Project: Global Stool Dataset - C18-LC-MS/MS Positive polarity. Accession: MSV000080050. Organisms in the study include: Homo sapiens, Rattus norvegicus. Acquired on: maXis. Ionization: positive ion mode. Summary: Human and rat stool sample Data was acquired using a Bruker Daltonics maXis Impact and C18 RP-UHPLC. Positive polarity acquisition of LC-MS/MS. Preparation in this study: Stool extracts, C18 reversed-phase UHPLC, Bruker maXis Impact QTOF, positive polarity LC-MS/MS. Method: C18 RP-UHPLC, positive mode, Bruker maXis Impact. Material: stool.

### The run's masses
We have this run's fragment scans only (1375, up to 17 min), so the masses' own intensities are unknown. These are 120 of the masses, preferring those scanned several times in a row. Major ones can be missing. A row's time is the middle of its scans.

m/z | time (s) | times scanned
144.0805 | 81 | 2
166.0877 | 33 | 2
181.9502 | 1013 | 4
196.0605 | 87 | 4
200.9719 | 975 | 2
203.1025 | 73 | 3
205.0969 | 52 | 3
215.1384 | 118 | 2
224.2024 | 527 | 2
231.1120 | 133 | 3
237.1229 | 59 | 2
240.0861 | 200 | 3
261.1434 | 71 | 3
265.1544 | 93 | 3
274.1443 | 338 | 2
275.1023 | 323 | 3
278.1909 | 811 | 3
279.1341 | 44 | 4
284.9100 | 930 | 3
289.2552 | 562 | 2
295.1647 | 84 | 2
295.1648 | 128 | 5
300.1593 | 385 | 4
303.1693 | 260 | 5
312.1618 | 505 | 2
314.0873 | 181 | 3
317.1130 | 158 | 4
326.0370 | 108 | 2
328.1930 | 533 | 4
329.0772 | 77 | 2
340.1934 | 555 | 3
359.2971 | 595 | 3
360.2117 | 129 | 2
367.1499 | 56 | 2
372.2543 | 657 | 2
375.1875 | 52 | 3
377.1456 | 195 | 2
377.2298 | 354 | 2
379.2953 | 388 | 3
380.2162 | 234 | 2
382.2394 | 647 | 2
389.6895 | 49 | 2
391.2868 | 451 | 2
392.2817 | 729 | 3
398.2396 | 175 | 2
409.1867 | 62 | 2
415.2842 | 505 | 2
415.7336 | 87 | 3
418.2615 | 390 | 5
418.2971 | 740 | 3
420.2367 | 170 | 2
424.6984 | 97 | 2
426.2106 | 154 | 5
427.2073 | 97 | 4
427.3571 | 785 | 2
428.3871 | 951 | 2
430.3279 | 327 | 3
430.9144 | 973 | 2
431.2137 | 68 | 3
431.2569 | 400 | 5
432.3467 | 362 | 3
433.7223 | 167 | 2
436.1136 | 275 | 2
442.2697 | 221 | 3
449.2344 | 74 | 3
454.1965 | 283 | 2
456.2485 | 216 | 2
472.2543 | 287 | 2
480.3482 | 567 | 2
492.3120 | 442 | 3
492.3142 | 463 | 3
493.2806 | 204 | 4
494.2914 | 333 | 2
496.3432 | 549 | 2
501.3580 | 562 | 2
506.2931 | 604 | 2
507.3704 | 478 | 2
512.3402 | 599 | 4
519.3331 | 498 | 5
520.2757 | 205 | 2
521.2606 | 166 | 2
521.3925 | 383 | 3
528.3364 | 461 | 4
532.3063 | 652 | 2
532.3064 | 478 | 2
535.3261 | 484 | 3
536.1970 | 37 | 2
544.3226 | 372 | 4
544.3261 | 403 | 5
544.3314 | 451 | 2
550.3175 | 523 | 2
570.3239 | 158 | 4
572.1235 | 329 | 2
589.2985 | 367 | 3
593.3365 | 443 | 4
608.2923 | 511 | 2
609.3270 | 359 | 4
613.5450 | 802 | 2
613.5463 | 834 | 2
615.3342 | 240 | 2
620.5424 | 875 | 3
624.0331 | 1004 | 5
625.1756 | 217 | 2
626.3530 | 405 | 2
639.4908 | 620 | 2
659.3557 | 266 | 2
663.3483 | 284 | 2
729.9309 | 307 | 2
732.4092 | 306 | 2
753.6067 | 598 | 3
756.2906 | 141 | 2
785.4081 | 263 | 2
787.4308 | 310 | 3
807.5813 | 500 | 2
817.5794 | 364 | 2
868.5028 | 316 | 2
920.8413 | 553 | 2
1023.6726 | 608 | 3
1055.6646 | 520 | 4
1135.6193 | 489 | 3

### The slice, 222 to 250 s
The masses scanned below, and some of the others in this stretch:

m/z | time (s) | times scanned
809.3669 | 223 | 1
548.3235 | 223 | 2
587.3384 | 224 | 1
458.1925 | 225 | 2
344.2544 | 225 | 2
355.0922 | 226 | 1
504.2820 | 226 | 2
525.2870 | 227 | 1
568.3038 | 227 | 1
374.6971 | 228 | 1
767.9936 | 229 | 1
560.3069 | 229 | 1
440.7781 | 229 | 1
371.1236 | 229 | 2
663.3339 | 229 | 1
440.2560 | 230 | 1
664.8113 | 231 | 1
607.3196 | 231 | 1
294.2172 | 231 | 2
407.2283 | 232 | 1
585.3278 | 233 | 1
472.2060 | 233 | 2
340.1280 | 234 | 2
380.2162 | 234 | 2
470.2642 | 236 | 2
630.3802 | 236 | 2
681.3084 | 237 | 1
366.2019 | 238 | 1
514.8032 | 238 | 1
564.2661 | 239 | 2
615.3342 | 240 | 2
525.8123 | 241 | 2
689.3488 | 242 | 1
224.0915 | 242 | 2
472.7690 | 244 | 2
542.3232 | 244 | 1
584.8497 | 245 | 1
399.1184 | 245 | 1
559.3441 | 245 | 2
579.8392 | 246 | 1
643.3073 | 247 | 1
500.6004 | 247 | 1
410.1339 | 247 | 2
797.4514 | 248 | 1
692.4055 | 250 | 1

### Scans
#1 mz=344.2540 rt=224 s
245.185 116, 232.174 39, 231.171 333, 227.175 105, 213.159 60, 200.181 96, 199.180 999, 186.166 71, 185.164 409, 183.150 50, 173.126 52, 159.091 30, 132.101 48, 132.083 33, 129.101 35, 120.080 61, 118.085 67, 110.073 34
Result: Ion C17H34N3O4+, likely [M+H]+ of C17H33N3O4; structure open. (p = 0.96).
Chance of each structure for C17H33N3O4 [M+H]+:
- Leu-Leu-Val, CC(C)CC(N)C(=O)NC(CC(C)C)C(=O)NC(C(=O)O)C(C)C, p=8%
- Ile-Leu-Val, CCC(C)C(N)C(=O)NC(CC(C)C)C(=O)NC(C(=O)O)C(C)C, p=3%
- none of these, p=89%

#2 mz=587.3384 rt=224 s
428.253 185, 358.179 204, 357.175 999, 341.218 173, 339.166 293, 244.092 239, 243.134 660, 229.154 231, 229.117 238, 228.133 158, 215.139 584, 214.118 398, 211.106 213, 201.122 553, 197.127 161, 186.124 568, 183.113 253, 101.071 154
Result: Best ion formula, uncertain: C26H47N6O9+. This scan alone may not settle the call. (p = 0.75)

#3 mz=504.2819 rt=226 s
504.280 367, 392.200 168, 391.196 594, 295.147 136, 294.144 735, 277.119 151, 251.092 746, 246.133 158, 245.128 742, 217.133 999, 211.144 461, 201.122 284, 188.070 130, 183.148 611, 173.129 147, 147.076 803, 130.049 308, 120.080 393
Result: Ion C25H38N5O6+, likely [M+H]+ of C25H37N5O6; structure open. (p = 0.74).
Chance of each structure for C25H37N5O6 [M+H]+:
- CCC(C)C(N)C(=O)N1CCCC1C(=O)NC(Cc1ccccc1)C(=O)NC(CCC(N)=O)C(=O)O (in silico), p=10%
- CC(C)CC(N)C(=O)N1CCCC1C(=O)NC(Cc1ccccc1)C(=O)NC(CCC(N)=O)C(=O)O (in silico), p=6%
- none of these, p=84%

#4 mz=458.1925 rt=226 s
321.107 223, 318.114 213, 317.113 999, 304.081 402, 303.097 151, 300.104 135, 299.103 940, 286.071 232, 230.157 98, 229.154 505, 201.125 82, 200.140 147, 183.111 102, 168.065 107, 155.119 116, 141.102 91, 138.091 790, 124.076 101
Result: Fragments: 317.113 C16H17N2O5+, 299.103 C16H15N2O4+, 138.091 C8H12NO+. Best ion formula, uncertain: C23H28N3O7+. (p = 0.82)

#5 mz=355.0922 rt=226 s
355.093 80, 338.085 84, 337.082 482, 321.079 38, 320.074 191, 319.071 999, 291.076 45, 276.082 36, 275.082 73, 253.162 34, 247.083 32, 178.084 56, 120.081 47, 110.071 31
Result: Neutral losses: H2O to 337.082, 2 H2O to 319.071. Ion C18H15N2O6+, likely [M+H]+ of C18H14N2O6; structure open. (p = 0.79).
Chance of each structure for C18H14N2O6 [M+H]+:
- pyrazolofluostatin B, CC1(O)c2[nH]nc3c(O)c4c(c(c23)C(O)C1O)C(=O)c1cccc(O)c1-4, p=17%
- none of these, p=83%

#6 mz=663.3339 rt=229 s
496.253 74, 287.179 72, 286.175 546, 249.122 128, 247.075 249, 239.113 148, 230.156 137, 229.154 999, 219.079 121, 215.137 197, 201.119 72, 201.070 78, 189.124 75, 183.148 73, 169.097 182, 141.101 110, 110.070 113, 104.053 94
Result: Ion C31H47N6O10+, likely [M+H]+ of C31H46N6O10; structure open. (p = 0.83). Class: Polypeptides. This scan alone may not settle the call.
Chance of each structure for C31H46N6O10 [M+H]+:
- CC(NC(=O)C1CCCN1C(=O)C(NC(=O)C(Cc1ccccc1)NC(=O)C(N)CCC(=O)O)C(C)O)C(=O)NC(C(=O)O)C(C)C (in silico), p=15%
- none of these, p=85%

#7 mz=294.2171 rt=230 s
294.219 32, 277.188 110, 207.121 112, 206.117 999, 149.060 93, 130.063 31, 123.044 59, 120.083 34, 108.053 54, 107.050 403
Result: Neutral losses: NH3 to 277.188. Best ion formula, uncertain: C16H28N3O2+. (p = 0.64).
Chance of each structure for C16H27N3O2 [M+H]+:
- NCCCCNCCCNC(=O)CCc1ccc(O)cc1 (in silico), p=15%
- none of these, p=85%

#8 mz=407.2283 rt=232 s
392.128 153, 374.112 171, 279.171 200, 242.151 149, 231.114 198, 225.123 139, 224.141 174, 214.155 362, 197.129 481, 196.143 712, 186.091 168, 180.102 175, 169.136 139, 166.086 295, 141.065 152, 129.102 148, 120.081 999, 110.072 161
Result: Best ion formula, uncertain: C20H31N4O5+. This scan alone may not settle the call. (p = 0.74)

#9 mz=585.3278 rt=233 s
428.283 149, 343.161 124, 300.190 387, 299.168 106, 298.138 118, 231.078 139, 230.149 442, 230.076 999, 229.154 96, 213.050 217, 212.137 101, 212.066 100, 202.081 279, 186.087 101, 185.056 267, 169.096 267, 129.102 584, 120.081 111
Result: Ion C26H45N6O9+, likely [M+H]+ of C26H44N6O9; structure open. (p = 0.86) Class: Polypeptides. This scan alone may not settle the call.

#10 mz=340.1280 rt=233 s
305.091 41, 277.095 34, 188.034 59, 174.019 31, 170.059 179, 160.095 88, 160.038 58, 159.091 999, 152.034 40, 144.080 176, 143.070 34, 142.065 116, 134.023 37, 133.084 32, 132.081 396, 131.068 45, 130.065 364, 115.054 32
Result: Ion C18H18N3O4+, likely [M+H]+ of C18H17N3O4; structure open. (p = 0.99). Class: Carboxylic acids and derivatives.
Chance of each structure for C18H17N3O4 [M+H]+:
- NC(Cc1c[nH]c2ccccc12)C(=O)Nc1ccc(O)c(C(=O)O)c1 (in silico), p=22%
- none of these, p=78%

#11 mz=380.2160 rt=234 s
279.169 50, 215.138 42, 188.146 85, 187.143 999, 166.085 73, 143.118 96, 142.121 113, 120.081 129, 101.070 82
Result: Best ion formula, uncertain: C19H30N3O5+. This scan alone may not settle the call. (p = 0.68).
Chance of each structure for C19H29N3O5 [M+H]+:
- Thr-Ile-Phe, CCC(C)C(NC(=O)C(N)C(C)O)C(=O)NC(Cc1ccccc1)C(=O)O, p=5%
- Ile-Thr-Phe, CCC(C)C(N)C(=O)NC(C(=O)NC(Cc1ccccc1)C(=O)O)C(C)O, p=3%
- Leu-Thr-Phe, CC(C)CC(N)C(=O)NC(C(=O)NC(Cc1ccccc1)C(=O)O)C(C)O, p=3%
- none of these, p=89%

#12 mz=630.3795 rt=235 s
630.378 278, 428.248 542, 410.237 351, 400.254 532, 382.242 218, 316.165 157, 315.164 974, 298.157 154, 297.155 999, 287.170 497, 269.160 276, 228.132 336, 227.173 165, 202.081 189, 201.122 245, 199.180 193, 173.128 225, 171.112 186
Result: Fragment formulas: 228.132 C5H18N5O5+, 199.180 C11H23N2O+. Ion C28H52N7O9+, likely [M+H]+ of C28H51N7O9; structure open. (p = 0.96)

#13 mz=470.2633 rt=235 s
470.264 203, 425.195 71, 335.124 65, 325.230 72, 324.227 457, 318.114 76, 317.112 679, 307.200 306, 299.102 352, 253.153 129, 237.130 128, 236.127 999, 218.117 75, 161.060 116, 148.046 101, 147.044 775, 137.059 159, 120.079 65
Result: Ion C26H36N3O5+, likely [M+H]+ of C26H35N3O5; structure open. (p = 0.89)

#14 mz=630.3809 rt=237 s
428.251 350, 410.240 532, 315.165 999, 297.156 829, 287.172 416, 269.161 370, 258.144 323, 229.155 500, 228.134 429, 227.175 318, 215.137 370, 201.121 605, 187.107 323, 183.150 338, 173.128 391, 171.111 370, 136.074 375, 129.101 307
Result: Ion C28H52N7O9+, likely [M+H]+ of C28H51N7O9; structure open. This scan alone may not settle the call. (p = 0.91)

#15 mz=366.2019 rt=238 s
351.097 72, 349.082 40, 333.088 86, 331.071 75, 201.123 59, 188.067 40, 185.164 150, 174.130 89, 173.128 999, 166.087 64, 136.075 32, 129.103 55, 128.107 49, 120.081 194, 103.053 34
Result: Ion C18H28N3O5+, likely [M+H]+ of C18H27N3O5; structure open. This scan alone may not settle the call. (p = 0.76).
Chance of each structure for C18H27N3O5 [M+H]+:
- Ser-Phe-Leu, CC(C)CC(NC(=O)C(Cc1ccccc1)NC(=O)C(N)CO)C(=O)O, p=16%
- Ser-Phe-Ile, CCC(C)C(NC(=O)C(Cc1ccccc1)NC(=O)C(N)CO)C(=O)O, p=11%
- none of these, p=73%

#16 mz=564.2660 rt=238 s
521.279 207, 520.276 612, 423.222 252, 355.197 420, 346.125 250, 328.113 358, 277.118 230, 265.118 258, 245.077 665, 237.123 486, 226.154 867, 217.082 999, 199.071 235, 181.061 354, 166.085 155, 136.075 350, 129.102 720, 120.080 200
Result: Neutral losses: CO2 to 520.276. No formula scored well. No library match.

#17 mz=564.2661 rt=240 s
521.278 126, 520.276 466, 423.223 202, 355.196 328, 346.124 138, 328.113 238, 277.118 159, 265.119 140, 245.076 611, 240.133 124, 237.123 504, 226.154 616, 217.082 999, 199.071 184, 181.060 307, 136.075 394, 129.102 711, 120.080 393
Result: Neutral losses: CO2 to 520.276. No formula scored well. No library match.

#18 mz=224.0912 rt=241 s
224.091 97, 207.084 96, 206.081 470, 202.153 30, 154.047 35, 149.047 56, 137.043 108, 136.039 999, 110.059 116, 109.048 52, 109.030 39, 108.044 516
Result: Assigned ions: 206.081 C11H12NO3+, 136.039 C7H6NO2+, 108.044 C6H6NO+. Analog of N-Acetyl Mesalazine (CC(=O)Nc1ccc(O)c(C(=O)O)c1); mass difference +28.0313, +C2H4. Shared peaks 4, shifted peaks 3. So [M+H]+ of C11H13NO4. The link is tentative.

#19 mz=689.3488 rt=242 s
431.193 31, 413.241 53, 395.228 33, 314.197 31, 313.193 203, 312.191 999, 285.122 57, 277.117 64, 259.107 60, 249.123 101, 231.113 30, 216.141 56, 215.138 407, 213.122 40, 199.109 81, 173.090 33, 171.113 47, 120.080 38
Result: Ion C33H49N6O10+, likely [M+H]+ of C33H48N6O10; structure open. (p = 0.95). Class: Polypeptides.
Chance of each structure for C33H48N6O10 [M+H]+:
- CC(C)C(NC(=O)C1CCCN1C(=O)C1CCCN1C(=O)C(NC(=O)C(Cc1ccccc1)NC(=O)C(N)CCC(=O)O)C(C)O)C(=O)O (in silico), p=21%
- none of these, p=79%

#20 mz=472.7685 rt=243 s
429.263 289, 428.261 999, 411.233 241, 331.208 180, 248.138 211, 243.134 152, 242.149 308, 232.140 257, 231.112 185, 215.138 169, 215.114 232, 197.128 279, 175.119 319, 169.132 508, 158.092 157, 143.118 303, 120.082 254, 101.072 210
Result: By mass alone: 101.072 C4H9N2O+. No formula scored well. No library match.

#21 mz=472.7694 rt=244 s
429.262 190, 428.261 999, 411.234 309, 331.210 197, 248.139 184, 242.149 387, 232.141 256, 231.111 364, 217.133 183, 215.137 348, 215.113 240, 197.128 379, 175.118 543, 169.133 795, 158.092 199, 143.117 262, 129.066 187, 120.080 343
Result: No formula scored well. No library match.

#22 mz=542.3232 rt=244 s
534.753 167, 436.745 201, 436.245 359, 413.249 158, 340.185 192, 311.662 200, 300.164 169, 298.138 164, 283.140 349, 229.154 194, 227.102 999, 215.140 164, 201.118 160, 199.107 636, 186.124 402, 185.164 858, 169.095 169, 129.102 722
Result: Ion C25H44N5O8+, likely [M+H]+ of C25H43N5O8; structure open. (p = 0.91) Class: Polypeptides. This scan alone may not settle the call.

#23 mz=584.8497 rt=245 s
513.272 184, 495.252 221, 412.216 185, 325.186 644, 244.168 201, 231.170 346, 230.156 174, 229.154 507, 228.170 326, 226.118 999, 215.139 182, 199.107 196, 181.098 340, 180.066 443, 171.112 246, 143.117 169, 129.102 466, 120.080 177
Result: No formula scored well. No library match.

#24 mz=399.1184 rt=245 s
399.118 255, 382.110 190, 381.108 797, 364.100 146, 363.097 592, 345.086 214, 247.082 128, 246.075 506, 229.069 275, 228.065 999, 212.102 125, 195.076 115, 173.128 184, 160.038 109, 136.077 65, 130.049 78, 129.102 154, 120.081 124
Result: Neutral losses: H2O to 381.108, 2 H2O to 363.097, 3 H2O to 345.086. Ion C20H19N2O7+, likely [M+H]+ of C20H18N2O7; structure open. (p = 0.80) Class: Benzene and substituted derivatives.

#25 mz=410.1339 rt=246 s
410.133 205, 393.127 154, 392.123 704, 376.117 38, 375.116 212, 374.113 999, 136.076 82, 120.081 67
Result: Neutral losses: H2O to 392.123, 2 H2O to 374.113. Fragment formulas: 392.123 C21H18N3O5+, 374.113 C21H16N3O4+, 136.076 C8H10NO+. Best ion formula, uncertain: C21H20N3O6+. (p = 0.60)

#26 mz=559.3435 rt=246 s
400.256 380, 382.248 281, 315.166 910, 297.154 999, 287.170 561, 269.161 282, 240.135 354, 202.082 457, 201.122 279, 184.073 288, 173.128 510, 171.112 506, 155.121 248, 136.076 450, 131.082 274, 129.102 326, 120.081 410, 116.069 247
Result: Ion C25H47N6O8+, likely [M+H]+ of C25H46N6O8; structure open. (p = 0.92)

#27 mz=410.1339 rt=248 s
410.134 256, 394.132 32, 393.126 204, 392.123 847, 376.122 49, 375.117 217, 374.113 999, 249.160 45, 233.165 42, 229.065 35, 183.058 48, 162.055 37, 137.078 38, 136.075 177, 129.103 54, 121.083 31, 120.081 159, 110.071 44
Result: Neutral losses: H2O to 392.123, 2 H2O to 374.113. Best ion formula, uncertain: C21H20N3O6+. (p = 0.60)

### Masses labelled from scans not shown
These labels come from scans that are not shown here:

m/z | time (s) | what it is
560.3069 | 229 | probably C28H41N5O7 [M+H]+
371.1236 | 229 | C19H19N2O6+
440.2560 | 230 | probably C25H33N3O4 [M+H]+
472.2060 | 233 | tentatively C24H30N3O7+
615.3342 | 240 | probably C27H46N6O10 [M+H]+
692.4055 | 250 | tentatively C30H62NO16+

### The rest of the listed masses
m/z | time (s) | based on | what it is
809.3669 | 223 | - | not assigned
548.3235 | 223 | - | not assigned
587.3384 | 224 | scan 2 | tentatively C26H47N6O9+
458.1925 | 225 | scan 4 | tentatively C23H28N3O7+
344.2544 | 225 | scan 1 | probably C17H33N3O4 [M+H]+
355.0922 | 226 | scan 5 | probably C18H14N2O6 [M+H]+
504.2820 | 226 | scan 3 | probably C25H37N5O6 [M+H]+
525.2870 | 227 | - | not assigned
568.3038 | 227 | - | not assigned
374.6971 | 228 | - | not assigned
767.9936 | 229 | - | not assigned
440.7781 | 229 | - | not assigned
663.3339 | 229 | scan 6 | probably C31H46N6O10 [M+H]+
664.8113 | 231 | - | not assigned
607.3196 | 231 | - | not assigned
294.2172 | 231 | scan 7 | tentatively C16H28N3O2+
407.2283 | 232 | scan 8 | tentatively C20H31N4O5+
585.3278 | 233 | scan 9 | probably C26H44N6O9 [M+H]+
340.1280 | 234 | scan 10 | probably C18H17N3O4 [M+H]+
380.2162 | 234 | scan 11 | tentatively C19H30N3O5+
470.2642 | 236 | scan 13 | probably C26H35N3O5 [M+H]+
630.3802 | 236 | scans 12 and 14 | probably C28H51N7O9 [M+H]+
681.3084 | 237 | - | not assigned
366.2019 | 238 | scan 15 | probably C18H27N3O5 [M+H]+
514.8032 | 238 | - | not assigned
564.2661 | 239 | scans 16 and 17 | not assigned
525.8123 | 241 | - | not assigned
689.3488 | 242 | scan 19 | probably C33H48N6O10 [M+H]+
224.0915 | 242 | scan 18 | probably C11H13NO4 [M+H]+
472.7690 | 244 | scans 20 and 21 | not assigned
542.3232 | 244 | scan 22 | probably C25H43N5O8 [M+H]+
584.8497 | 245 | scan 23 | not assigned
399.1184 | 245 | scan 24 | probably C20H18N2O7 [M+H]+
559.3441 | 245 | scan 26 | probably C25H46N6O8 [M+H]+
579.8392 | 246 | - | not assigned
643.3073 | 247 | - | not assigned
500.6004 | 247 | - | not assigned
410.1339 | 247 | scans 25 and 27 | tentatively C21H20N3O6+
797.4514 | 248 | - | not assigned